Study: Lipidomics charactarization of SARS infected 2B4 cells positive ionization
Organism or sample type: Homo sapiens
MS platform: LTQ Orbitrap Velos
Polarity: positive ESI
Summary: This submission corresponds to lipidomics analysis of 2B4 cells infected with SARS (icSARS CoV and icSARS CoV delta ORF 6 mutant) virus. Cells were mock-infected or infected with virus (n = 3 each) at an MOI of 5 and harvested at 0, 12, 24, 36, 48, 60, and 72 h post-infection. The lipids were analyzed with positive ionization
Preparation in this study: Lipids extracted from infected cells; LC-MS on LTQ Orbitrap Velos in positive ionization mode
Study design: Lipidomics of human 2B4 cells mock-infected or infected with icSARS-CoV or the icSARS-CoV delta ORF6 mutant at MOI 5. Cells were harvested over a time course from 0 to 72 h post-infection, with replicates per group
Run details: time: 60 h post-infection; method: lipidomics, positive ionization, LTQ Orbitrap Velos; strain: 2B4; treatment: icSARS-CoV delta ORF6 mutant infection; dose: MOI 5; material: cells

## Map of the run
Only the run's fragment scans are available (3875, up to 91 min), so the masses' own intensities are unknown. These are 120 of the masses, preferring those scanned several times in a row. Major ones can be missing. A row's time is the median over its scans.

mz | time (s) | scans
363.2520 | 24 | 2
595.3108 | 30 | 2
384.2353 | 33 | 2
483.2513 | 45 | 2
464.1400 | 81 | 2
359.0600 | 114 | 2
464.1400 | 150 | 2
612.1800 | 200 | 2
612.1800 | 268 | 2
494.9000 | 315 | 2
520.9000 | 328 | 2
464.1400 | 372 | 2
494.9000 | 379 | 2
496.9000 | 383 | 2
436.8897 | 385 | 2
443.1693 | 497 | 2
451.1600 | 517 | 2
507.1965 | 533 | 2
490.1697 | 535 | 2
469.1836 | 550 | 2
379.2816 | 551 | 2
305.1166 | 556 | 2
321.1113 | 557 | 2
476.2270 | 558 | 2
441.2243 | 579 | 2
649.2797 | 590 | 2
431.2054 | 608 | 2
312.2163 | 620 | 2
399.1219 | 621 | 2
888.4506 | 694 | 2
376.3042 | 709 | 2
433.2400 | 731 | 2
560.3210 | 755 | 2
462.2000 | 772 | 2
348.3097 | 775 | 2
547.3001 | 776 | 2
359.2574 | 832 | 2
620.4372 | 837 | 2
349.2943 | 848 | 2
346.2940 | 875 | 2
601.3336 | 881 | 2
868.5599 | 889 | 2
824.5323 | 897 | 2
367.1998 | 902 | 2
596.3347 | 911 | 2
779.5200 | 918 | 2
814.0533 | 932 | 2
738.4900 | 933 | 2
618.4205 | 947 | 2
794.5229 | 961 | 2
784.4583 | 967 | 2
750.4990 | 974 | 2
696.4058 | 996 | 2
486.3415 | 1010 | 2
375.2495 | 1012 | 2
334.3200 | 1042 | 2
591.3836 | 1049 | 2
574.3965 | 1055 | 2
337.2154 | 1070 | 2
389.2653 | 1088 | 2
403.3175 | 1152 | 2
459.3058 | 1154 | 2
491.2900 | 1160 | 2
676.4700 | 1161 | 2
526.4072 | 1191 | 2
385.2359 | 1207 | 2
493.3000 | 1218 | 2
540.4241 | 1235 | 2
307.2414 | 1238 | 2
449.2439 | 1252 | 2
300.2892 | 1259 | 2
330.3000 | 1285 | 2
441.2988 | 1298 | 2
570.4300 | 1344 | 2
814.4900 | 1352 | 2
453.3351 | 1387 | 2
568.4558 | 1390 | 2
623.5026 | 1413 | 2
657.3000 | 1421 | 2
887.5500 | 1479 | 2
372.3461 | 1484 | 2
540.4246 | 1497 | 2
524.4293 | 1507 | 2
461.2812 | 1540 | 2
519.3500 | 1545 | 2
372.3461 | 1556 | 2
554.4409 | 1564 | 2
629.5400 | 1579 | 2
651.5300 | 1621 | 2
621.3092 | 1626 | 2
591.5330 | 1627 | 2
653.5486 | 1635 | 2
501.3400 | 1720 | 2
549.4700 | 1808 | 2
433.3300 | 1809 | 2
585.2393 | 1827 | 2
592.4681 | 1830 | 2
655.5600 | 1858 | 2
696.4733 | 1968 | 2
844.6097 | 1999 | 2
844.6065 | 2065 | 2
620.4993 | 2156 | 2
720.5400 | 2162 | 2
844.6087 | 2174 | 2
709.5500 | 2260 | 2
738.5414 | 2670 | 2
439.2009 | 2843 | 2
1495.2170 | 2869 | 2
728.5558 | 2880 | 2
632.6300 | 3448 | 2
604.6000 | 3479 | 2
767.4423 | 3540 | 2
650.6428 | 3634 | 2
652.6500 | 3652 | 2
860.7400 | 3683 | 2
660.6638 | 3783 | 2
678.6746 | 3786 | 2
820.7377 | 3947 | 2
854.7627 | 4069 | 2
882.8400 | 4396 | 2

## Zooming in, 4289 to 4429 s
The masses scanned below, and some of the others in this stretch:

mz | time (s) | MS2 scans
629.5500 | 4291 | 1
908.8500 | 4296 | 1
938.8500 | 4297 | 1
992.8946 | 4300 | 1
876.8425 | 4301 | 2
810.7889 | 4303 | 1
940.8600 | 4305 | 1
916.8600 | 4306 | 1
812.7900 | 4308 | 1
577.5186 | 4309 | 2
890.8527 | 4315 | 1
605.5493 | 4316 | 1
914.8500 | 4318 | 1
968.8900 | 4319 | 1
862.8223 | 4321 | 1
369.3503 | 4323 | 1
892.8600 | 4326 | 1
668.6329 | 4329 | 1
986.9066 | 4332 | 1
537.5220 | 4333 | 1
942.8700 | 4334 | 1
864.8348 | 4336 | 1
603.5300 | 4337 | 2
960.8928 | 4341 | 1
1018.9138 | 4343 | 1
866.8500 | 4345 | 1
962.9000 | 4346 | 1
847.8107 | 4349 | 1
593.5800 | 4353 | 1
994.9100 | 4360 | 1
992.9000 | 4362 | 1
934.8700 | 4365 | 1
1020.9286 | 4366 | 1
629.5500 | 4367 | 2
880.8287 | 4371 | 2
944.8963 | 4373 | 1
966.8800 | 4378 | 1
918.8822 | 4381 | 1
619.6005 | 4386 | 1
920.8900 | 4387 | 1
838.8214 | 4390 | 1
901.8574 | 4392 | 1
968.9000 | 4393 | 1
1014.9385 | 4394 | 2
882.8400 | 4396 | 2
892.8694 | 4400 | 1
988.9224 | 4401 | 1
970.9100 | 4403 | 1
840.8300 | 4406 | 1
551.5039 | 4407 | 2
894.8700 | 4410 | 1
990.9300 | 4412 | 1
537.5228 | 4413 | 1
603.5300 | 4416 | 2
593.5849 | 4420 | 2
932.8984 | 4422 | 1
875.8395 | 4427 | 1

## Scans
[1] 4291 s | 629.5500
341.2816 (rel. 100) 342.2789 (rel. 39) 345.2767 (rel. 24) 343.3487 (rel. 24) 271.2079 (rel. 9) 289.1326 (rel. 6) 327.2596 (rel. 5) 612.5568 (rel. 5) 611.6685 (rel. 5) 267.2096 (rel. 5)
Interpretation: Best ion formula, uncertain: C41H73O4+.
Assigned peaks:
  267.2096: C20H27+
  341.2816: C24H37O+
  345.2767: C23H37O2+

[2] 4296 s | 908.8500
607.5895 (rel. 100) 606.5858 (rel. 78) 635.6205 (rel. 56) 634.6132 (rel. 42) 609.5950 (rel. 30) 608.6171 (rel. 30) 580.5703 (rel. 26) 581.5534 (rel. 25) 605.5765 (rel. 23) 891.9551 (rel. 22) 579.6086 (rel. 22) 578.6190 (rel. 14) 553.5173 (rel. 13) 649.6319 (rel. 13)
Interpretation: Best ion formula, uncertain: C57H112NO6+. The selected precursor is its M+2 isotope peak.

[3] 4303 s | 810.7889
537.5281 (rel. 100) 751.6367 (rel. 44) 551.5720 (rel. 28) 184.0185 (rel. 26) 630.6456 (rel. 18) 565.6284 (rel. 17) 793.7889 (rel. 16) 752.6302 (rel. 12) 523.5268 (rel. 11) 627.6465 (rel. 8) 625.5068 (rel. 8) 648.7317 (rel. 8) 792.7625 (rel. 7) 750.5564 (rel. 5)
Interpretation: Best ion formula, uncertain: C51H104NO5+.

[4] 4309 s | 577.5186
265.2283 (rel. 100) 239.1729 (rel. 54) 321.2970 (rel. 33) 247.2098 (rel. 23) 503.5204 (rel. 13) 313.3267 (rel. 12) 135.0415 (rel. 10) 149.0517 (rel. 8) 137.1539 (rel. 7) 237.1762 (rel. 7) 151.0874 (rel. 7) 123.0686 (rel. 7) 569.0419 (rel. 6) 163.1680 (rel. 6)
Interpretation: Best ion formula, uncertain: C37H69O4+.

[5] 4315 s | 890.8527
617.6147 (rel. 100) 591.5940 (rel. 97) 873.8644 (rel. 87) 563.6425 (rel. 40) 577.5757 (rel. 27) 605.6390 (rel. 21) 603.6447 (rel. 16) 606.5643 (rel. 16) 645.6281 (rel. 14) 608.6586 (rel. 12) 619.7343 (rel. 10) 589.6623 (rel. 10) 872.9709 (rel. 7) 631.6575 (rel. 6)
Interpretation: Best ion formula, uncertain: C57H112NO5+. A better scan would help confirm this.

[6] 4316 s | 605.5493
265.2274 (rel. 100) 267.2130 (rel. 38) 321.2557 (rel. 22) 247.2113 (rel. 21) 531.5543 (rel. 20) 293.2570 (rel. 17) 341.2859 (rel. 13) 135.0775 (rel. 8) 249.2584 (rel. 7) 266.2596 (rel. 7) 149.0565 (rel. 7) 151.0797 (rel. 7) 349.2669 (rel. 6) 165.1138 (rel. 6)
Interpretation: Ion formula C39H73O4+; adduct and structure open. A better scan would help confirm this.

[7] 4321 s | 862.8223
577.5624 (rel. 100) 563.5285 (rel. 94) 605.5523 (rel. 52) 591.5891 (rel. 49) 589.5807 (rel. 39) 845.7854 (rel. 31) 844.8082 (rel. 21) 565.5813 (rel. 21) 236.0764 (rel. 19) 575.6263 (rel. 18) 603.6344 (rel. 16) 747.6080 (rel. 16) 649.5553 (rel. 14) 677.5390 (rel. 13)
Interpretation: Best ion formula, uncertain: C55H108NO5+.

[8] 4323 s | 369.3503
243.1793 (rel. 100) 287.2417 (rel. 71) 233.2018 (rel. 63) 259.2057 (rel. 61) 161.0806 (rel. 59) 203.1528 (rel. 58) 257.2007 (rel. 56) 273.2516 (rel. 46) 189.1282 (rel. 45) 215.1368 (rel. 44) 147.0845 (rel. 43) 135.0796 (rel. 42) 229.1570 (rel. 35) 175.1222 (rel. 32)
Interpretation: Ion formula C27H45+; adduct and structure open. A better scan would help confirm this. Some main peaks are unassigned, so the spectrum may be mixed.

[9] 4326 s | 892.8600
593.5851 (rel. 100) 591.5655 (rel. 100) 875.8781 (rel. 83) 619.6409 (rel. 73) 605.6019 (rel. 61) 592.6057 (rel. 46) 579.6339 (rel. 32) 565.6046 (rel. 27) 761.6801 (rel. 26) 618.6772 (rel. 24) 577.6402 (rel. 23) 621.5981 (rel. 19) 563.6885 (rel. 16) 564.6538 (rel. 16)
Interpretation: Best ion formula, uncertain: C57H112NO5+. The selected precursor is its M+2 isotope peak.

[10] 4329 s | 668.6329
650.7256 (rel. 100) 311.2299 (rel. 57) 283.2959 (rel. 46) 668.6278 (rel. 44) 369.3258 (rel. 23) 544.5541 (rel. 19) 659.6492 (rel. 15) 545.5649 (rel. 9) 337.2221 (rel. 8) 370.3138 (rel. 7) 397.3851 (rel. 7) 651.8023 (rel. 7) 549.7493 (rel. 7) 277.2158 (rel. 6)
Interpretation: Best ion formula, uncertain: C45H82NO2+. A better scan would help confirm this. Some main peaks are unassigned, so the spectrum may be mixed.

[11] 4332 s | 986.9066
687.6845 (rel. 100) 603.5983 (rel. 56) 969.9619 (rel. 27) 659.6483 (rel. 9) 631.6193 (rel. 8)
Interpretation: Ion formula C63H120NO6+; adduct and structure open. A better scan would help confirm this.

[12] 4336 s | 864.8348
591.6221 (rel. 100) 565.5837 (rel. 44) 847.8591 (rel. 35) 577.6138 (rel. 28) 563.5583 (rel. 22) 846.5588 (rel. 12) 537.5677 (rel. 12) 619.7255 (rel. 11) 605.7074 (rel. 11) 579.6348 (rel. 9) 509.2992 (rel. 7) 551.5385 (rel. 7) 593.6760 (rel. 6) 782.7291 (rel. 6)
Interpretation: Best ion formula, uncertain: C55H110NO5+. A better scan would help confirm this.

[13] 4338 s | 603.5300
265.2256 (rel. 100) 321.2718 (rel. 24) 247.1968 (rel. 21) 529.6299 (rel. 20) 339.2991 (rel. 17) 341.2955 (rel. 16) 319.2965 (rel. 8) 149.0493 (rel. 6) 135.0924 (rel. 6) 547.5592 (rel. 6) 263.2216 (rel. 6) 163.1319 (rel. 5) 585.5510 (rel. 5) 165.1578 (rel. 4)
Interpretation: Ion formula C39H71O4+; adduct and structure open. A better scan would help confirm this. Some main peaks are unassigned, so the spectrum may be mixed.

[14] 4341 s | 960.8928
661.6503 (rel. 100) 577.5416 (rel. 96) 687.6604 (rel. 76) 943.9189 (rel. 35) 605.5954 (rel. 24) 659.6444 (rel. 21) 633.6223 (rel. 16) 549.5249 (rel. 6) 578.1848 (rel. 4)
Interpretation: Best ion formula, uncertain: C61H118NO6+.
Assigned peaks:
  549.5249: C36H69O3+
  661.6503: C44H85O3+
  687.6604: C46H87O3+

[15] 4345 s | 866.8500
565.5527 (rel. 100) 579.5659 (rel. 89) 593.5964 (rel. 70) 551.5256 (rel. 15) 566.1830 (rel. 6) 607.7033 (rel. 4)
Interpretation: Best ion formula, uncertain: C55H112NO5+. A better scan would help confirm this.

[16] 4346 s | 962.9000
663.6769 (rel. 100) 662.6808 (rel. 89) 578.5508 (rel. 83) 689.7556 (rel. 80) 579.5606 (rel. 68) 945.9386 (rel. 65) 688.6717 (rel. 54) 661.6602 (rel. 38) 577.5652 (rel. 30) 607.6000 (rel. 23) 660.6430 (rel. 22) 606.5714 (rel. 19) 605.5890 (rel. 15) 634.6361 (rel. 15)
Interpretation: Best ion formula, uncertain: C61H118NO6+. The selected precursor is its M+2 isotope peak.

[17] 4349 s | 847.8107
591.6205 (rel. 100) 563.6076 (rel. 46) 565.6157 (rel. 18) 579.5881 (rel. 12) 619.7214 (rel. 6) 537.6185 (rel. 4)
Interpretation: Best ion formula, uncertain: C55H107O5+. A better scan would help confirm this. Some main peaks are unassigned, so the spectrum may be mixed.

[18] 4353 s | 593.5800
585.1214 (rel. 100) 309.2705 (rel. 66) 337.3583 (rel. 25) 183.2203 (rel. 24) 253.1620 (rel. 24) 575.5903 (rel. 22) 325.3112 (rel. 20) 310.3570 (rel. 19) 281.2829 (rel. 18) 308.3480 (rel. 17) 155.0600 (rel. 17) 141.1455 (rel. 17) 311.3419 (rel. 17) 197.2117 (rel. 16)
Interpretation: Formula: undetermined. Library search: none.

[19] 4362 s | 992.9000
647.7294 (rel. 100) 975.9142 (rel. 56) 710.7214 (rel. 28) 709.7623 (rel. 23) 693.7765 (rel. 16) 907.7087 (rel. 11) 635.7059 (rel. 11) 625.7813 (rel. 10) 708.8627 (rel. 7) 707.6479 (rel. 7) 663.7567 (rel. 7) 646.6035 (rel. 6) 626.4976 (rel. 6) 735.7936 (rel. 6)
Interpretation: Best ion formula, uncertain: C65H118NO5+. A better scan would help confirm this.

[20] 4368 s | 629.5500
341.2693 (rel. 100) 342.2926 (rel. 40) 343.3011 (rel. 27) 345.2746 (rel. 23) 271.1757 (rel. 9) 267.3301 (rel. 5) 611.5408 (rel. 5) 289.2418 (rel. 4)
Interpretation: Best ion formula, uncertain: C41H73O4+.
Assigned peaks:
  341.2693: C20H37O4+
  342.2926: C24H38O+•
  343.3011: C24H39O+
  611.5408: C41H71O3+ (loss of H2O)

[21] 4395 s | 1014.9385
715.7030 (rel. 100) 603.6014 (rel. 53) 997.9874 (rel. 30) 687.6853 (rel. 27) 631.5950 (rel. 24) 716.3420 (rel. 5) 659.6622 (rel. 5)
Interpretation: Best ion formula, uncertain: C65H124NO6+.

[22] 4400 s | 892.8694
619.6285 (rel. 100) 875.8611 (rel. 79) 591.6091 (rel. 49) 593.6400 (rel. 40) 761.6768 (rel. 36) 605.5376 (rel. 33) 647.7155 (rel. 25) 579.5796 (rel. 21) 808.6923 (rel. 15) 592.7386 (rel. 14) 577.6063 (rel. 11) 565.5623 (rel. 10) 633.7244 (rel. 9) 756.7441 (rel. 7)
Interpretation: Best ion formula, uncertain: C57H114NO5+.
Assigned peaks:
  591.6091: C40H79O2+
  633.7244: C45H93+
  756.7441: C47H98NO5+

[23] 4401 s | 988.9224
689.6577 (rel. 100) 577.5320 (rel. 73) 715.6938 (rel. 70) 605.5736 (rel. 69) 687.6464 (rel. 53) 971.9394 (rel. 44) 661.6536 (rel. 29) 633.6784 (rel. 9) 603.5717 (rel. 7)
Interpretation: Best ion formula, uncertain: C63H122NO6+.

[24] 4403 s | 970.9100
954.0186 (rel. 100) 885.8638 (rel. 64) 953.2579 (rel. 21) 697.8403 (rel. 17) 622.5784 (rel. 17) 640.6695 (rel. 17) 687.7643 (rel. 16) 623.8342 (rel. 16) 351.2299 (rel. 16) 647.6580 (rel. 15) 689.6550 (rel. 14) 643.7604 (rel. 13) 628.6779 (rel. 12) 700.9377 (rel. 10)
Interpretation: Best ion formula, uncertain: C63H120NO5+. A better scan would help confirm this.

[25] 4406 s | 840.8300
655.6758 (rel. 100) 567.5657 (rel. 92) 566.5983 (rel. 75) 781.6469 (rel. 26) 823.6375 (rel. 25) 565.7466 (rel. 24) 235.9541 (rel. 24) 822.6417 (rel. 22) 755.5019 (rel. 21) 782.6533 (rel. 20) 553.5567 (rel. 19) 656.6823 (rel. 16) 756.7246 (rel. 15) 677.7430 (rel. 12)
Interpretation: Best ion formula, uncertain: C53H108NO5+. The selected precursor is its M+2 isotope peak.

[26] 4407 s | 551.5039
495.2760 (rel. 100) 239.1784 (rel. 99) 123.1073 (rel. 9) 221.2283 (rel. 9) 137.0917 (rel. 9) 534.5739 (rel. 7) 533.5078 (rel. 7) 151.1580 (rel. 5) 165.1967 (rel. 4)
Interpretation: Ion formula C35H67O4+; adduct and structure open. A better scan would help confirm this.

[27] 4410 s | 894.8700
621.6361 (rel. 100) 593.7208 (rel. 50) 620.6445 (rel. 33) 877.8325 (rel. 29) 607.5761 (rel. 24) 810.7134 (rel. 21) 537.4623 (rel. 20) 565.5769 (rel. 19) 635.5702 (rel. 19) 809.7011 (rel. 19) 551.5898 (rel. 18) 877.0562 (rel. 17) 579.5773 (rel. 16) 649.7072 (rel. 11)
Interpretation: Best ion formula, uncertain: C57H114NO5+. The selected precursor is its M+2 isotope peak.

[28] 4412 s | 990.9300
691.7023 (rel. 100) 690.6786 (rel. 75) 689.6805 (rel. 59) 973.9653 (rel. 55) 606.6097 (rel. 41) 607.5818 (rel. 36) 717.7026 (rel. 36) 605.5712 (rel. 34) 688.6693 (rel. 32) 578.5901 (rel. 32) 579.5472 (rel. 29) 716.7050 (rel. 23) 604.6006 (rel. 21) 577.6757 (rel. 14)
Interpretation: Best ion formula, uncertain: C63H122NO6+. The selected precursor is its M+2 isotope peak.

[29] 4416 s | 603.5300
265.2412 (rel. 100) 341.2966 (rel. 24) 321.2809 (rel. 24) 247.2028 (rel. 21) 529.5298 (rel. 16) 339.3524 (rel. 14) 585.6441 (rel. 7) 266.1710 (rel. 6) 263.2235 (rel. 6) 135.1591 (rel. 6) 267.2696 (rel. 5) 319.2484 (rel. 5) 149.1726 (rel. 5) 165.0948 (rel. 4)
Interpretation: Ion formula C39H71O4+; adduct and structure open. A better scan would help confirm this. Some main peaks are unassigned, so the spectrum may be mixed.

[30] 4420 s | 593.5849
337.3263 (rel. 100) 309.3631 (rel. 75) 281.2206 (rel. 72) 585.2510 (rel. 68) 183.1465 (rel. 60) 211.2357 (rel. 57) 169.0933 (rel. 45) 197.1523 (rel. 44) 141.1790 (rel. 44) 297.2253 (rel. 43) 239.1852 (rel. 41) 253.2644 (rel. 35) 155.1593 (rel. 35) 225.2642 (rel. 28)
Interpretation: Best ion formula, uncertain: C39H77O3+. A better scan would help confirm this. Some main peaks are unassigned, so the spectrum may be mixed.

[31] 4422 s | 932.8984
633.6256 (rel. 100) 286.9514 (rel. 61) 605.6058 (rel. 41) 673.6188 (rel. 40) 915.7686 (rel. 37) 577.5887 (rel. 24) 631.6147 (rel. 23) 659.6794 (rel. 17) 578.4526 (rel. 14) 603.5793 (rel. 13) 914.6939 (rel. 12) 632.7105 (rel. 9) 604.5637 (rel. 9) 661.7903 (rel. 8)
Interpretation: Best ion formula, uncertain: C60H118NO5+.

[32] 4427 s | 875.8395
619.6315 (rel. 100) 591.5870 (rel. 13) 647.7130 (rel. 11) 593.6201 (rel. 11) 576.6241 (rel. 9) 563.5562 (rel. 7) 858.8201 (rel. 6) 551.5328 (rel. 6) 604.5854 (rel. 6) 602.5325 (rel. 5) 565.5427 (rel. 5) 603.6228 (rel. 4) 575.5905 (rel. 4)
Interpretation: Best ion formula, uncertain: C57H111O5+. A better scan would help confirm this. Some main peaks are unassigned, so the spectrum may be mixed.

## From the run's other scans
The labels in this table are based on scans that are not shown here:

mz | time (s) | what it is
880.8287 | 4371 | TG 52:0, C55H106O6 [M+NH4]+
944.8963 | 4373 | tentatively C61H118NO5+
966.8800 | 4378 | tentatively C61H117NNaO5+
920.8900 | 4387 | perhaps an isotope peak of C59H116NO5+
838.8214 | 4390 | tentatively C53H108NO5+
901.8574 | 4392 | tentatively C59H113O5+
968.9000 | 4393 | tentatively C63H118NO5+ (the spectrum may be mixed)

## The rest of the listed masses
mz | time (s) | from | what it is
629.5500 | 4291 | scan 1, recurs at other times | tentatively C41H73O4+ (perhaps background, or a peak's tail)
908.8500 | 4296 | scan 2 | perhaps an isotope peak of C57H112NO6+
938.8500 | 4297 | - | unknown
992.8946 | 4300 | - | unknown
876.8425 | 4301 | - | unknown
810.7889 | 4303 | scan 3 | tentatively C51H104NO5+
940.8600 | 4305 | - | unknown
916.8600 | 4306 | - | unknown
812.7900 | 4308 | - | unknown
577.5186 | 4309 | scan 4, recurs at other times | tentatively C37H69O4+ (perhaps background, or a peak's tail)
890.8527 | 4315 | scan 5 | tentatively C57H112NO5+
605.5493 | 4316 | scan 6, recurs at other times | probably C39H73O4+ (perhaps background, or a peak's tail)
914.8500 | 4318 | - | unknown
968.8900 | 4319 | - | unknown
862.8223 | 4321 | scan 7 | tentatively C55H108NO5+
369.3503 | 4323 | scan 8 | probably C27H45+ (the spectrum may be mixed)
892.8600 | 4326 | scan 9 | perhaps an isotope peak of C57H112NO5+
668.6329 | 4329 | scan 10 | tentatively C45H82NO2+ (the spectrum may be mixed)
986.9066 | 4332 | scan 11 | probably C63H120NO6+
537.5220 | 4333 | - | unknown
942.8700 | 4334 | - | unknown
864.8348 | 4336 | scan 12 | tentatively C55H110NO5+
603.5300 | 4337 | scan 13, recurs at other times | probably C39H71O4+ (the spectrum may be mixed) (perhaps background, or a peak's tail)
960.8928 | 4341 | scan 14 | tentatively C61H118NO6+
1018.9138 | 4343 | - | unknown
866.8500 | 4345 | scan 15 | tentatively C55H112NO5+
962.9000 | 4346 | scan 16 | perhaps an isotope peak of C61H118NO6+
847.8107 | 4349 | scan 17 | tentatively C55H107O5+ (the spectrum may be mixed)
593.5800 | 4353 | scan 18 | unknown
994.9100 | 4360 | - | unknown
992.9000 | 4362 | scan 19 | tentatively C65H118NO5+
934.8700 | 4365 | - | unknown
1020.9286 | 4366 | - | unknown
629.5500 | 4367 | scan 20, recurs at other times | tentatively C41H73O4+ (perhaps background, or a peak's tail)
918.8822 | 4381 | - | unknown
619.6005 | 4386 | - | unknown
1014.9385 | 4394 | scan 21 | tentatively C65H124NO6+
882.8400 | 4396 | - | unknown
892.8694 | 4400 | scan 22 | tentatively C57H114NO5+
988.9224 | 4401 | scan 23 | tentatively C63H122NO6+
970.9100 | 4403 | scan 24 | tentatively C63H120NO5+
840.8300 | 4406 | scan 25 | perhaps an isotope peak of C53H108NO5+
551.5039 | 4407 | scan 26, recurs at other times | probably C35H67O4+ (perhaps background, or a peak's tail)
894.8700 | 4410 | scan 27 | perhaps an isotope peak of C57H114NO5+
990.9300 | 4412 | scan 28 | perhaps an isotope peak of C63H122NO6+
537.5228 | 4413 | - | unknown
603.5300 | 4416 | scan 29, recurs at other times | probably C39H71O4+ (the spectrum may be mixed) (perhaps background, or a peak's tail)
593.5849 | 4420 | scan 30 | tentatively C39H77O3+ (the spectrum may be mixed)
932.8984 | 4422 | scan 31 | tentatively C60H118NO5+
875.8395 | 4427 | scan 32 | tentatively C57H111O5+ (the spectrum may be mixed)